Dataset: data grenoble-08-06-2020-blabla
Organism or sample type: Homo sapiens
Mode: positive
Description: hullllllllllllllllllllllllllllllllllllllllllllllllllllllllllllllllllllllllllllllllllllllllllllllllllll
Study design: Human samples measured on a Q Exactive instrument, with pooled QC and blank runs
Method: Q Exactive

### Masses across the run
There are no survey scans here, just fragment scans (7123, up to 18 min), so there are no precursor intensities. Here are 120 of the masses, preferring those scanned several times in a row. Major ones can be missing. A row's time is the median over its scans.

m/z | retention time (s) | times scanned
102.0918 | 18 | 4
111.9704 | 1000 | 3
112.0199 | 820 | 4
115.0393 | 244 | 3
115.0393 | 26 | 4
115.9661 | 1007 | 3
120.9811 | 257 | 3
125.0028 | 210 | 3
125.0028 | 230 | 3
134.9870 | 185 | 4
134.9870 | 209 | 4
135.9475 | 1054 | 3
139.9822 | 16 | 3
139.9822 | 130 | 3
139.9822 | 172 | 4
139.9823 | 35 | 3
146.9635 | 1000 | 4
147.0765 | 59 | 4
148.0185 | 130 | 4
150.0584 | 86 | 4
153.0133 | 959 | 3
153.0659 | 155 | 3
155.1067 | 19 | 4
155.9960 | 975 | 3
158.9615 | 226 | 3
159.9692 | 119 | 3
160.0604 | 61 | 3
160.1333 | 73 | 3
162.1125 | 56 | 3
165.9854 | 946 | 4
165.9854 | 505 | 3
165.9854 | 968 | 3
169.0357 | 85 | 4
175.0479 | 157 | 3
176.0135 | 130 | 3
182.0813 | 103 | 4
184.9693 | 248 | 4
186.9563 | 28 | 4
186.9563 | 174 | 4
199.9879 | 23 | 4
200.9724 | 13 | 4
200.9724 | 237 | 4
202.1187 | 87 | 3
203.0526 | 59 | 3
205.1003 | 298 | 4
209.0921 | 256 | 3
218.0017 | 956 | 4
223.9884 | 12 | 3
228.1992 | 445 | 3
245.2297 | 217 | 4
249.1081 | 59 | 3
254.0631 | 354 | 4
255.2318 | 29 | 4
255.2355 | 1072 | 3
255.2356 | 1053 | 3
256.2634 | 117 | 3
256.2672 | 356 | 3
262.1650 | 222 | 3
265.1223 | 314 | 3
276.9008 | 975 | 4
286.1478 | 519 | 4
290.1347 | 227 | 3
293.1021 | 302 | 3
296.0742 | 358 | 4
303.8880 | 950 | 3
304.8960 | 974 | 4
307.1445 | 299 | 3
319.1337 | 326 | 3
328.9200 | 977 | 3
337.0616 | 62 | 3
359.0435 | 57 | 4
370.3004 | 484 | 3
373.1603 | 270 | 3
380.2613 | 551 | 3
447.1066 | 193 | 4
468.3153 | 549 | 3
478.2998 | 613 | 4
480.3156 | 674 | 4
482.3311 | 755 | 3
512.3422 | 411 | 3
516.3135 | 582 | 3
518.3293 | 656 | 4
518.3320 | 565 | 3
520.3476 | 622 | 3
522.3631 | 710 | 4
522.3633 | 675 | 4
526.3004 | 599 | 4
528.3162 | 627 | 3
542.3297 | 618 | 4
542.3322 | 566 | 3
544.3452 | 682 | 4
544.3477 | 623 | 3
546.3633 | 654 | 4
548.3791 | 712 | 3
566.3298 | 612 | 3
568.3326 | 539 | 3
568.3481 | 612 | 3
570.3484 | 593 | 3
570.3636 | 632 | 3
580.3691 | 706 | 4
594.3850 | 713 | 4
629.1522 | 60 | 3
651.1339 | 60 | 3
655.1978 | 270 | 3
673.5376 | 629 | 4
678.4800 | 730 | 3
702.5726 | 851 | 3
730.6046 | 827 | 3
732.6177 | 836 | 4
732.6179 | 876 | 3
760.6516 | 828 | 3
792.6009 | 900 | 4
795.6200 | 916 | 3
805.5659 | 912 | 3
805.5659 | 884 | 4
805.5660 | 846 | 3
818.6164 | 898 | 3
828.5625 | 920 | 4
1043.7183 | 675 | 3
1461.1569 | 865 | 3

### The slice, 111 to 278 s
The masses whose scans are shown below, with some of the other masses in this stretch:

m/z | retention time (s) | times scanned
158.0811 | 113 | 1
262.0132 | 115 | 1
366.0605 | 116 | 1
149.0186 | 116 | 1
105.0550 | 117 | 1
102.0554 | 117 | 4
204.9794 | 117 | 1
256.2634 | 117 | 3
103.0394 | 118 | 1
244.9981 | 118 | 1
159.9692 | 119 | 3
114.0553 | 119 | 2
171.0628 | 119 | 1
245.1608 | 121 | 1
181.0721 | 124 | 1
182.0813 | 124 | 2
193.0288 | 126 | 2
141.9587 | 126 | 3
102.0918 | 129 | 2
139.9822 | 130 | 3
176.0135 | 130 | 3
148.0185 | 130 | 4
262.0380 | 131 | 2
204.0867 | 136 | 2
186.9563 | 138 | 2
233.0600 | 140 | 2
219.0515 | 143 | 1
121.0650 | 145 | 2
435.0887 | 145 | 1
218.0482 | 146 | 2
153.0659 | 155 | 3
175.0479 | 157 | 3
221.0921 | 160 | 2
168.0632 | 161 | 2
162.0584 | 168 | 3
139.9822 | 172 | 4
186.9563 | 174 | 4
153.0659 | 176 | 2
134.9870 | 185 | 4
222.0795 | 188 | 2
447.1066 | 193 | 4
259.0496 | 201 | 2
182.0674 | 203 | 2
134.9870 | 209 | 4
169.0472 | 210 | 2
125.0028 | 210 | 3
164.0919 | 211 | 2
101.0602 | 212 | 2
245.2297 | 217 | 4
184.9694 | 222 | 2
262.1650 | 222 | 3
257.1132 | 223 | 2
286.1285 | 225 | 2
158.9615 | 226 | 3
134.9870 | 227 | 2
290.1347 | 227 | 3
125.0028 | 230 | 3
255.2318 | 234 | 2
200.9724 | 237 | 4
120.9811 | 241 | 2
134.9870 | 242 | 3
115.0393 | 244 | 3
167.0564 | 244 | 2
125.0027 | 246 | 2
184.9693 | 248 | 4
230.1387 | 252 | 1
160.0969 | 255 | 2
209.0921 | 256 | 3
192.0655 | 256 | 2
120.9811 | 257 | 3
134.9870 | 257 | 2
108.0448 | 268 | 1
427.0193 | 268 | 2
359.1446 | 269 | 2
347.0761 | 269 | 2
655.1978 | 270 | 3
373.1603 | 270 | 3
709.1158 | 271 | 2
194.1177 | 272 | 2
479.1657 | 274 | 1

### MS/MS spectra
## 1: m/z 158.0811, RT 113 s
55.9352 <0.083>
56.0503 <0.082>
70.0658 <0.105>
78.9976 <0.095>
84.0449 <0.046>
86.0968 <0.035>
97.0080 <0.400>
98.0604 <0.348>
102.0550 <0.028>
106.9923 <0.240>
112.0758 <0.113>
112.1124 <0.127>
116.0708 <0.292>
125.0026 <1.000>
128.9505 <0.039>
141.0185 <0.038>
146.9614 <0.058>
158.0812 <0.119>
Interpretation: Composition C7H12NO3+; not identified further. Some main peaks are unassigned, so the spectrum may be mixed.

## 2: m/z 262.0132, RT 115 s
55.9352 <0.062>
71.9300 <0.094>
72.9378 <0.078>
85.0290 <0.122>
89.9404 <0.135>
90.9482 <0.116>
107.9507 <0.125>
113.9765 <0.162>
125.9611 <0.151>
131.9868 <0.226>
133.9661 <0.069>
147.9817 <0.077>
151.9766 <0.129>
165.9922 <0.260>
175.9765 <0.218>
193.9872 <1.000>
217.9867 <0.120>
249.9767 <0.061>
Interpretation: Reads as inorganic or metal-containing ion.

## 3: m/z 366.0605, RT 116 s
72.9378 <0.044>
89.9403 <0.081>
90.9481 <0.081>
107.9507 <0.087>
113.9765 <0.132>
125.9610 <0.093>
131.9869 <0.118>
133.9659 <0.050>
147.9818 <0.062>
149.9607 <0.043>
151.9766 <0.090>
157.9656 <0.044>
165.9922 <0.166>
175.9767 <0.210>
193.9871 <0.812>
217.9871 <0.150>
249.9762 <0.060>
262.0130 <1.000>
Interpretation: Reads as inorganic or metal-containing ion.

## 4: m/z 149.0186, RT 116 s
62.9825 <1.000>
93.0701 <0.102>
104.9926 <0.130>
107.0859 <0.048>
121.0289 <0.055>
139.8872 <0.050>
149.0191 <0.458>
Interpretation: Reads as inorganic or metal-containing ion. A better scan would help confirm this.

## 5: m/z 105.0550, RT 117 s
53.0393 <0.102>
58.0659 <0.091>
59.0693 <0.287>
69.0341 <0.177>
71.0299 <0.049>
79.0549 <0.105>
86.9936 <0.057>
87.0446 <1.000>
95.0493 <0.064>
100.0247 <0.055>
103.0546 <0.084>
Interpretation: Ion C4H9O3+, likely [M+H]+ of C4H8O3; structure open.
Candidates for C4H8O3 [M+H]+, with the chance of each: 0.12 4-Hydroxybutyric acid, O=C(O)CCCO; 0.88 other
Assigned peaks: 87.0446 C4H7O2+; 69.0341 C4H5O+

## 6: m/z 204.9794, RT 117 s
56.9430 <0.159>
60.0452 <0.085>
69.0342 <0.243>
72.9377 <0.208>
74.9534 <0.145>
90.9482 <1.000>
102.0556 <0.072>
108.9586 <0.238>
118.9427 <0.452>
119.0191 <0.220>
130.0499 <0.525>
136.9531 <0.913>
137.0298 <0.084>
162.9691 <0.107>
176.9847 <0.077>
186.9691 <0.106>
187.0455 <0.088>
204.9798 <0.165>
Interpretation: Reads as inorganic or metal-containing ion.

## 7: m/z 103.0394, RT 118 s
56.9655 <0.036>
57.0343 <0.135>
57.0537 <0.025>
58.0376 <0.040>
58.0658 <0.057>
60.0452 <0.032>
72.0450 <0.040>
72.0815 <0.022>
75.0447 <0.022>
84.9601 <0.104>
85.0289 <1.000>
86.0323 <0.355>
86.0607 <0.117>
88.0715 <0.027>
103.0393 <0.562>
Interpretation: Ion formula probably C4H7O3+.
Assigned peaks: 103.0393 C4H7O3+ (precursor); 85.0289 C4H5O2+; 57.0343 C3H5O+

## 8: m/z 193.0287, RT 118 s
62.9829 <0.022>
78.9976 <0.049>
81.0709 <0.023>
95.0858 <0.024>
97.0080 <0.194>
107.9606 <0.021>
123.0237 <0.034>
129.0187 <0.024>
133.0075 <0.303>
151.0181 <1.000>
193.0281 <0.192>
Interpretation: Precursor loses C2H2O to 151.0181, C2H4O2 to 133.0075. No confident formula. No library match.

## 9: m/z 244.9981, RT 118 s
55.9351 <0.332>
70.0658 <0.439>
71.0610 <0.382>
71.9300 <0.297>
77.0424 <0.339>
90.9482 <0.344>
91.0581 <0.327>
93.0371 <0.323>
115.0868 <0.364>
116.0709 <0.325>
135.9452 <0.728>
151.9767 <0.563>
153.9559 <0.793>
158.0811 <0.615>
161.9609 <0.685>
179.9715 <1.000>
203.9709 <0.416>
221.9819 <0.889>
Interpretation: Reads as inorganic or metal-containing ion.

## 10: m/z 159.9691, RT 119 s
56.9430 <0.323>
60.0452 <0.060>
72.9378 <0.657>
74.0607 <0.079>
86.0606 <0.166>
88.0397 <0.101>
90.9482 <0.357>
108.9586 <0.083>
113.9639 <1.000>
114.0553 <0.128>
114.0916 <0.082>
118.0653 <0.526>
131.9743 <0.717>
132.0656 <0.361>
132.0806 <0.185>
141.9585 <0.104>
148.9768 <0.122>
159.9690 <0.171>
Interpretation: Reads as inorganic or metal-containing ion.

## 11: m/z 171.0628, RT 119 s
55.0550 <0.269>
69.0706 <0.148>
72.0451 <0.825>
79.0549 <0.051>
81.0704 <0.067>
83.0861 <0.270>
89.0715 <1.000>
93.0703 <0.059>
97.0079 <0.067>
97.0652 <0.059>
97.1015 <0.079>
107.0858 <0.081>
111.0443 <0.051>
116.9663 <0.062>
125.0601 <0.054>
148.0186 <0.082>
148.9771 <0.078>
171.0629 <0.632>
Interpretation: Ion C6H12NaO4+, likely [M+Na]+ of C6H12O4; structure open.

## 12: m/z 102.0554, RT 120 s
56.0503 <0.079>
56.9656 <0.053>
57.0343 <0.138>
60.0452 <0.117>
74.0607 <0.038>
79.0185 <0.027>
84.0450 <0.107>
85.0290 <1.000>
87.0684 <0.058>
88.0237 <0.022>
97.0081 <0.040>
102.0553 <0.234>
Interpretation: Ion C4H8NO2+, likely [M+H]+ of C4H7NO2; structure open.
Candidates for C4H7NO2 [M+H]+, with the chance of each: 0.27 Acetoacetamide, CC(=O)CC(N)=O; 0.73 other
Assigned peaks: 102.0553 C4H8NO2+ (precursor); 85.0290 C4H5O2+; 84.0450 C4H6NO+; 60.0452 C2H6NO+; 57.0343 C3H5O+; 56.0503 C3H6N+

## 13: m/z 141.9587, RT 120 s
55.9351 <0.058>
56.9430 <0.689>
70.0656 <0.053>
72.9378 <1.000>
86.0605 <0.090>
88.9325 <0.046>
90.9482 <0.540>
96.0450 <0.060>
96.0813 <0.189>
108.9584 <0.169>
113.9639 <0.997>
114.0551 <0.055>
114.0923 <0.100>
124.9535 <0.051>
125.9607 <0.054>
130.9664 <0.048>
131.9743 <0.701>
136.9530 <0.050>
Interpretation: Reads as inorganic or metal-containing ion.

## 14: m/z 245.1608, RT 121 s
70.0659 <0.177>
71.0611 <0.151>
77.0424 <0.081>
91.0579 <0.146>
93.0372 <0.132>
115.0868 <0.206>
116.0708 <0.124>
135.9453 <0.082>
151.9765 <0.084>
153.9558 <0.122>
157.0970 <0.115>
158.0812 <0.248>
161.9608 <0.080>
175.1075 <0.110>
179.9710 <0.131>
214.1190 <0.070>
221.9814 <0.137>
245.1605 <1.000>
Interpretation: Ion formula probably C10H21N4O3+. A better scan would help confirm this.

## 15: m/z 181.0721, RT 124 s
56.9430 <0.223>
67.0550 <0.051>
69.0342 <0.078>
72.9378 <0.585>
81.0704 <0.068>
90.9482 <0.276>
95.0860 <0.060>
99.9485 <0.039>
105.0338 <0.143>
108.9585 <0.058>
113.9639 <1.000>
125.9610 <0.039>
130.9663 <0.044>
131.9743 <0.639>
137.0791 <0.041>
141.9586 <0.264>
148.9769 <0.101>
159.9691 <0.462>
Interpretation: Composition C7H9N4O2+; not identified further. This ion alone may not settle the call. Some main peaks are unassigned, so the spectrum may be mixed.

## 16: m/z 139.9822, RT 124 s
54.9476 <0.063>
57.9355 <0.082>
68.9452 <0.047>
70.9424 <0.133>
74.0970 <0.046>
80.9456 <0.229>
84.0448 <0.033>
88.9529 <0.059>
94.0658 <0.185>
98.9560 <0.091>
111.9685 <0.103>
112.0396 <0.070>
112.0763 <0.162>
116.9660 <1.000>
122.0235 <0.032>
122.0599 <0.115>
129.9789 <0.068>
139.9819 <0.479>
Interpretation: Reads as inorganic or metal-containing ion.

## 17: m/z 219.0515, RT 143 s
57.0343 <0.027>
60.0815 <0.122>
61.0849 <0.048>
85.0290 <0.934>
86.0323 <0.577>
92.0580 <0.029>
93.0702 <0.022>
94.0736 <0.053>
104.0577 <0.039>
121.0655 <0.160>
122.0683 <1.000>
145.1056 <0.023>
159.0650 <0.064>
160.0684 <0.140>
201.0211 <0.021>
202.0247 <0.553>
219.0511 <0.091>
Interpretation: Precursor loses NH3 to 202.0247. Low-mass fragments fit 85.0290 C4H5O2+. No confident formula. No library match.

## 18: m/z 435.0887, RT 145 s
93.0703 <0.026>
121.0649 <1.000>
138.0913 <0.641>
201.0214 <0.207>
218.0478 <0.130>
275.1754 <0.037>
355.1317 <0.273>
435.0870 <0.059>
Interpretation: Low-mass fragments fit 138.0913 C8H12NO+, 121.0649 C8H9O+. Candidate ion formulas, none certain: C15H19N2O13+ 0.15. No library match.

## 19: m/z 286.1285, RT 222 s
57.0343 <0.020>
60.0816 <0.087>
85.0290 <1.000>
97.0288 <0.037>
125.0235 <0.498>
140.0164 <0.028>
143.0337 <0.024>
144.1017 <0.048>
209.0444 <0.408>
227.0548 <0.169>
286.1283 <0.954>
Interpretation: Composition C13H20NO6+; not identified further.
Assigned peaks: 286.1283 C13H20NO6+ (precursor); 227.0548 C10H11O6+; 209.0444 C10H9O5+; 144.1017 C7H14NO2+; 125.0235 C6H5O3+; 85.0290 C4H5O2+; 60.0816 C3H10N+

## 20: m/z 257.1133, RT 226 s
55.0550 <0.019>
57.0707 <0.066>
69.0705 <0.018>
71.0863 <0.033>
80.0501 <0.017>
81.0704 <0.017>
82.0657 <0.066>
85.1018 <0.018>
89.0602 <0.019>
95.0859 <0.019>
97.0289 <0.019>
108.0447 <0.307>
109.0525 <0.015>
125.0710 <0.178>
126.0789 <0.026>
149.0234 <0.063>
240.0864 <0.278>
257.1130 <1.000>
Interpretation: Ion C11H17N2O5+, likely [M+H]+ of C11H16N2O5; structure open.
Candidates for C11H16N2O5 [M+H]+, with the chance of each: 0.49 1-(beta-Ribofuranosyl)-1,4-dihydronicotinamide, NC(=O)C1=CN(C2OC(CO)C(O)C2O)C=CC1; 0.04 O=C(NC1OC(CO)C(O)C1O)C1=CN=CCC1; 0.03 NC(=O)C1=CN(C2(O)COC(CO)C2O)C=CC1; 0.44 other
Assigned peaks: 257.1130 C11H17N2O5+ (precursor); 240.0864 C11H14NO5+; 149.0234 C8H5O3+; 125.0710 C6H9N2O+; 108.0447 C6H6NO+; 97.0289 C5H5O2+; 95.0859 C7H11+; 89.0602 C4H9O2+; 85.1018 C6H13+; 82.0657 C5H8N+; 81.0704 C6H9+; 80.0501 C5H6N+; 71.0863 C5H11+; 69.0705 C5H9+; 57.0707 C4H9+; 55.0550 C4H7+

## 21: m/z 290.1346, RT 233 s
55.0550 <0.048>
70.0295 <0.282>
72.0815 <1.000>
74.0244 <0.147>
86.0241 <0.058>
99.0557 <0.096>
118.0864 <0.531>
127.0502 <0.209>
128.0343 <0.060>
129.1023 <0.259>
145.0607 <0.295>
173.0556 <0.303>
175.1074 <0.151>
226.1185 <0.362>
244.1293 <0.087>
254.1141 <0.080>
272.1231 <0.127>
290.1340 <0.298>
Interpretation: Ion C11H20N3O6+, likely [M+H]+ of C11H19N3O6; structure open.
Candidates for C11H19N3O6 [M+H]+, with the chance of each: 0.14 Asp-Gly-Val, CC(C)C(NC(=O)CNC(=O)C(N)CC(=O)O)C(=O)O; 0.04 CC(C)C(NC(=O)CNC(=O)CC(N)C(=O)O)C(=O)O (in silico); 0.82 other
Assigned peaks: 290.1340 C11H20N3O6+ (precursor); 254.1141 C11H16N3O4+; 244.1293 C10H18N3O4+; 226.1185 C10H16N3O3+; 175.1074 C7H15N2O3+; 173.0556 C6H9N2O4+; 145.0607 C5H9N2O3+; 129.1023 C6H13N2O+; 128.0343 C5H6NO3+; 127.0502 C5H7N2O2+; 118.0864 C5H12NO2+; 99.0557 C4H7N2O+; 86.0241 C3H4NO2+; 74.0244 C2H4NO2+; 72.0815 C4H10N+; 70.0295 C3H4NO+; 55.0550 C4H7+

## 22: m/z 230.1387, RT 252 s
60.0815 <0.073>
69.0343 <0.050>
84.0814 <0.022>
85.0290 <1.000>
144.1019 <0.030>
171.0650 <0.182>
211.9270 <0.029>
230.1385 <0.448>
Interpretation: Fragments are those of a acylcarnitine. Mass fits CAR 4:1, C11H19NO4, as [M+H]+. The chain is known only by its carbons and double bonds.
Assigned peaks: 230.1385 C11H20NO4+ (precursor); 171.0650 C8H11O4+; 85.0290 C4H5O2+; 69.0343 C4H5O+; 60.0815 C3H10N+

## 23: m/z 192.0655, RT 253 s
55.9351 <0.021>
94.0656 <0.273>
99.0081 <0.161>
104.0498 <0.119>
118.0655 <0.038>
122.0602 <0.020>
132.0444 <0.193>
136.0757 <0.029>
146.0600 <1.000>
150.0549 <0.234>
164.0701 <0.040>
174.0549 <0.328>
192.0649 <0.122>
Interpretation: Composition C10H10NO3+; not identified further.
Assigned peaks: 192.0649 C10H10NO3+ (precursor); 174.0549 C10H8NO2+; 164.0701 C9H10NO2+; 150.0549 C8H8NO2+; 146.0600 C9H8NO+; 132.0444 C8H6NO+; 104.0498 C7H6N+; 99.0081 C4H3O3+; 94.0656 C6H8N+

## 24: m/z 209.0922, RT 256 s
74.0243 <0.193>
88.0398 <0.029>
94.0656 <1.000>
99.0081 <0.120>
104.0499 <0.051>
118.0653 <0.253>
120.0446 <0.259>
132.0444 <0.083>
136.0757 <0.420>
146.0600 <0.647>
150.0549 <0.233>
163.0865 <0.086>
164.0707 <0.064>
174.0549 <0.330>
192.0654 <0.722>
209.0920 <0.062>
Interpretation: Kynurenine, C10H12N2O3, [M+H]+, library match (level 2). SMILES C(=O)(O)C(N)CC(=O)c1ccccc1N. Class: Organooxygen compounds.
Assigned peaks: 209.0920 C10H13N2O3+ (precursor); 192.0654 C10H10NO3+; 174.0549 C10H8NO2+; 164.0707 C9H10NO2+; 163.0865 C9H11N2O+; 150.0549 C8H8NO2+; 146.0600 C9H8NO+; 136.0757 C8H10NO+ (piece *CC(=O)c1ccccc1N); 132.0444 C8H6NO+; 120.0446 C7H6NO+ (piece *C(=O)c1ccccc1N); 118.0653 C8H8N+; 104.0499 C7H6N+; 99.0081 C4H3O3+; 94.0656 C6H8N+ (piece *c1ccccc1N); 88.0398 C3H6NO2+; 74.0243 C2H4NO2+

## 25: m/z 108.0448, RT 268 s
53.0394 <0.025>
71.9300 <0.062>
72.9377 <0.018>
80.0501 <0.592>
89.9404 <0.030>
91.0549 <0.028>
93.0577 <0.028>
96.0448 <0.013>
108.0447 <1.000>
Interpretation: Composition C6H6NO+; not identified further.
Assigned peaks: 108.0447 C6H6NO+ (precursor); 80.0501 C5H6N+; 53.0394 C4H5+

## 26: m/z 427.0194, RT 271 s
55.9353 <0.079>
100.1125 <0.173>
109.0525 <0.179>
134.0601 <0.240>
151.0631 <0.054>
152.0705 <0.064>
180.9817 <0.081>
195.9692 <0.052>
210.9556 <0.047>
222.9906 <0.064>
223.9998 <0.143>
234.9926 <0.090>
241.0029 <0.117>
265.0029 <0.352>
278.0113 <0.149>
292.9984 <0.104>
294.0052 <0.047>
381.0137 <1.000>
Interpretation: Low-mass fragments fit 134.0601 C8H8NO+, 100.1125 C6H14N+. Candidate ion formulas, none certain: C14H11N4O10S+ 0.09. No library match.

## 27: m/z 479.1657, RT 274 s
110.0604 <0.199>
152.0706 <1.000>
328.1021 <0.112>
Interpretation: Low-mass fragments fit 152.0706 C8H10NO2+, 110.0604 C6H8NO+. No confident formula. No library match.

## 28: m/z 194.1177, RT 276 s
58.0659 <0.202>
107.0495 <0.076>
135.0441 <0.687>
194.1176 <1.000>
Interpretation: Tentatively (4-carboxyphenyl)methyl-trimethylazanium, C[N+](C)(C)Cc1ccc(C(=O)O)cc1 (C11H16NO2, [M]+).
Candidates for C11H16NO2 [M]+, with the chance of each: 0.58 (4-carboxyphenyl)methyl-trimethylazanium, C[N+](C)(C)Cc1ccc(C(=O)O)cc1; 0.06 (3-carboxyphenyl)methyl-trimethylazanium, C[N+](C)(C)Cc1cccc(C(=O)O)c1; 0.36 other
Assigned peaks: 194.1176 C11H16NO2+ (precursor); 135.0441 C8H7O2+; 107.0495 C7H7O+; 58.0659 C3H8N+

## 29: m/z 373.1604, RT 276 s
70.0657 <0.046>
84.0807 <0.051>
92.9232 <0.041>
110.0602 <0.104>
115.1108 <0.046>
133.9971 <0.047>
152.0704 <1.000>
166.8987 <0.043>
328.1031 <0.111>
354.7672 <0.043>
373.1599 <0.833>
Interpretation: Precursor loses C2H7N to 328.1031. Low-mass fragments fit 110.0602 C6H8NO+, 84.0807 C5H10N+. No confident formula. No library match.

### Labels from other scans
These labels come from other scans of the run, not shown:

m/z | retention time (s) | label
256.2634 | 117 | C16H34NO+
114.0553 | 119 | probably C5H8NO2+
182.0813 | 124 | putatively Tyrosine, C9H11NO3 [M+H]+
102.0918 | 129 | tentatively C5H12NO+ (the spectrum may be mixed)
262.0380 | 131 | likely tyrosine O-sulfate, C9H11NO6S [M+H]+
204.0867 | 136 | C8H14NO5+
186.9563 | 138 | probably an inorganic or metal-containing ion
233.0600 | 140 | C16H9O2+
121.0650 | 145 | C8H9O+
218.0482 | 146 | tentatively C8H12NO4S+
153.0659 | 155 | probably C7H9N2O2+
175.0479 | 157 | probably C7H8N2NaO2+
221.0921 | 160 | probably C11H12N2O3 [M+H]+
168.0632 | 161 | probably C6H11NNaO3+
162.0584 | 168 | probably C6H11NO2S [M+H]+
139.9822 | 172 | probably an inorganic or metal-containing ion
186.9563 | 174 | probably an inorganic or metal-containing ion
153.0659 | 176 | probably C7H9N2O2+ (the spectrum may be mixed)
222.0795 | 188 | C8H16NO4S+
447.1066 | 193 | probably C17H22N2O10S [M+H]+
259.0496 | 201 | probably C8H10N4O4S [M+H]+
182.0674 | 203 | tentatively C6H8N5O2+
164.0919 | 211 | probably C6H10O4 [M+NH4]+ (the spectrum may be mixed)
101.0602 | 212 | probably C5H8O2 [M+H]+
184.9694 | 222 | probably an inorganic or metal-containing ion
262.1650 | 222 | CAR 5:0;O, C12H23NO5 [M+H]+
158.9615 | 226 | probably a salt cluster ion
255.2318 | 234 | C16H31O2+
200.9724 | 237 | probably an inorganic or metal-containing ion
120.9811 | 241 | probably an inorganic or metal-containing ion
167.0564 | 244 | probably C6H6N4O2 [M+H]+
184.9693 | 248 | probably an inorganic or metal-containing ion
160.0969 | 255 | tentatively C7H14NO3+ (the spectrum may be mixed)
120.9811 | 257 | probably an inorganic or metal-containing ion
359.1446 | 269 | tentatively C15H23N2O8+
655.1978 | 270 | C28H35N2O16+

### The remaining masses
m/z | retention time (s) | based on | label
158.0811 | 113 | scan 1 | probably C7H12NO3+ (the spectrum may be mixed)
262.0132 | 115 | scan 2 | probably an inorganic or metal-containing ion
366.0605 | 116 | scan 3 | probably an inorganic or metal-containing ion
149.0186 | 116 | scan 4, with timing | probably [M+2Na-H]+ of the molecule that gives 105.0550 (C4H8O3)
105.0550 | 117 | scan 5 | probably C4H8O3 [M+H]+
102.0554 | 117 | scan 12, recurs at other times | probably C4H7NO2 [M+H]+ (perhaps background, or a peak's tail)
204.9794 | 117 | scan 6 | probably an inorganic or metal-containing ion
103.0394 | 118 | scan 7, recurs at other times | tentatively C4H7O3+ (perhaps background, or a peak's tail)
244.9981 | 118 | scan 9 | probably an inorganic or metal-containing ion
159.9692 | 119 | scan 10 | probably an inorganic or metal-containing ion
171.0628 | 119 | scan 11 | probably C6H12O4 [M+Na]+
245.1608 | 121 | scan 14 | tentatively C10H21N4O3+
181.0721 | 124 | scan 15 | probably C7H9N4O2+ (the spectrum may be mixed)
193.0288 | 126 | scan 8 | not assigned
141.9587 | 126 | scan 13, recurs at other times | probably an inorganic or metal-containing ion (perhaps background, or a peak's tail)
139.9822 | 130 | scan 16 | probably an inorganic or metal-containing ion
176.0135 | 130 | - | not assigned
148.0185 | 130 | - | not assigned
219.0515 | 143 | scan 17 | not assigned
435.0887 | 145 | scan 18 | not assigned
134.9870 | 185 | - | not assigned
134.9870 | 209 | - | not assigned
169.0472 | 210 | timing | probably [M+Na]+ of the molecule that gives 164.0919 (C6H10O4)
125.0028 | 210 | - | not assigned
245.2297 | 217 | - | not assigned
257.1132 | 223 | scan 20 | probably C11H16N2O5 [M+H]+
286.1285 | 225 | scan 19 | C13H20NO6+
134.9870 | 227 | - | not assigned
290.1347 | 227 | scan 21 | probably C11H19N3O6 [M+H]+
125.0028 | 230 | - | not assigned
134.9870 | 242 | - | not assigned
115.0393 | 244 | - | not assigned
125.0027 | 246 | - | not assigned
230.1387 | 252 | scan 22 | CAR 4:1, C11H19NO4 [M+H]+
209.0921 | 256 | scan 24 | putatively Kynurenine, C10H12N2O3 [M+H]+
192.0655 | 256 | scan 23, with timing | probably [M+H-NH3]+ of the molecule that gives 209.0921 (putatively Kynurenine)
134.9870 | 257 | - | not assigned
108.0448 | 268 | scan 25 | C6H6NO+
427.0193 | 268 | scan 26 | not assigned
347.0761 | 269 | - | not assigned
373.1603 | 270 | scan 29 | not assigned
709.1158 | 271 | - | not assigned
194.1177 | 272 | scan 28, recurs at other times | tentatively (4-carboxyphenyl)methyl-trimethylazanium, C11H16NO2 [M]+, usually a lab contaminant (perhaps background, or a peak's tail)
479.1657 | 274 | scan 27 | not assigned

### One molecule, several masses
- At 117 s, 2 masses probably come from one molecule, C4H8O3: 105.0550 [M+H]+ and 149.0186 [M+2Na-H]+.
- At 211 s, 2 masses probably come from one molecule, C6H10O4: 164.0919 [M+NH4]+ and 169.0472 [M+Na]+.
- At 256 s, 2 masses probably come from one molecule, putatively Kynurenine (C10H12N2O3): 209.0921 [M+H]+ and 192.0655 [M+H-NH3]+.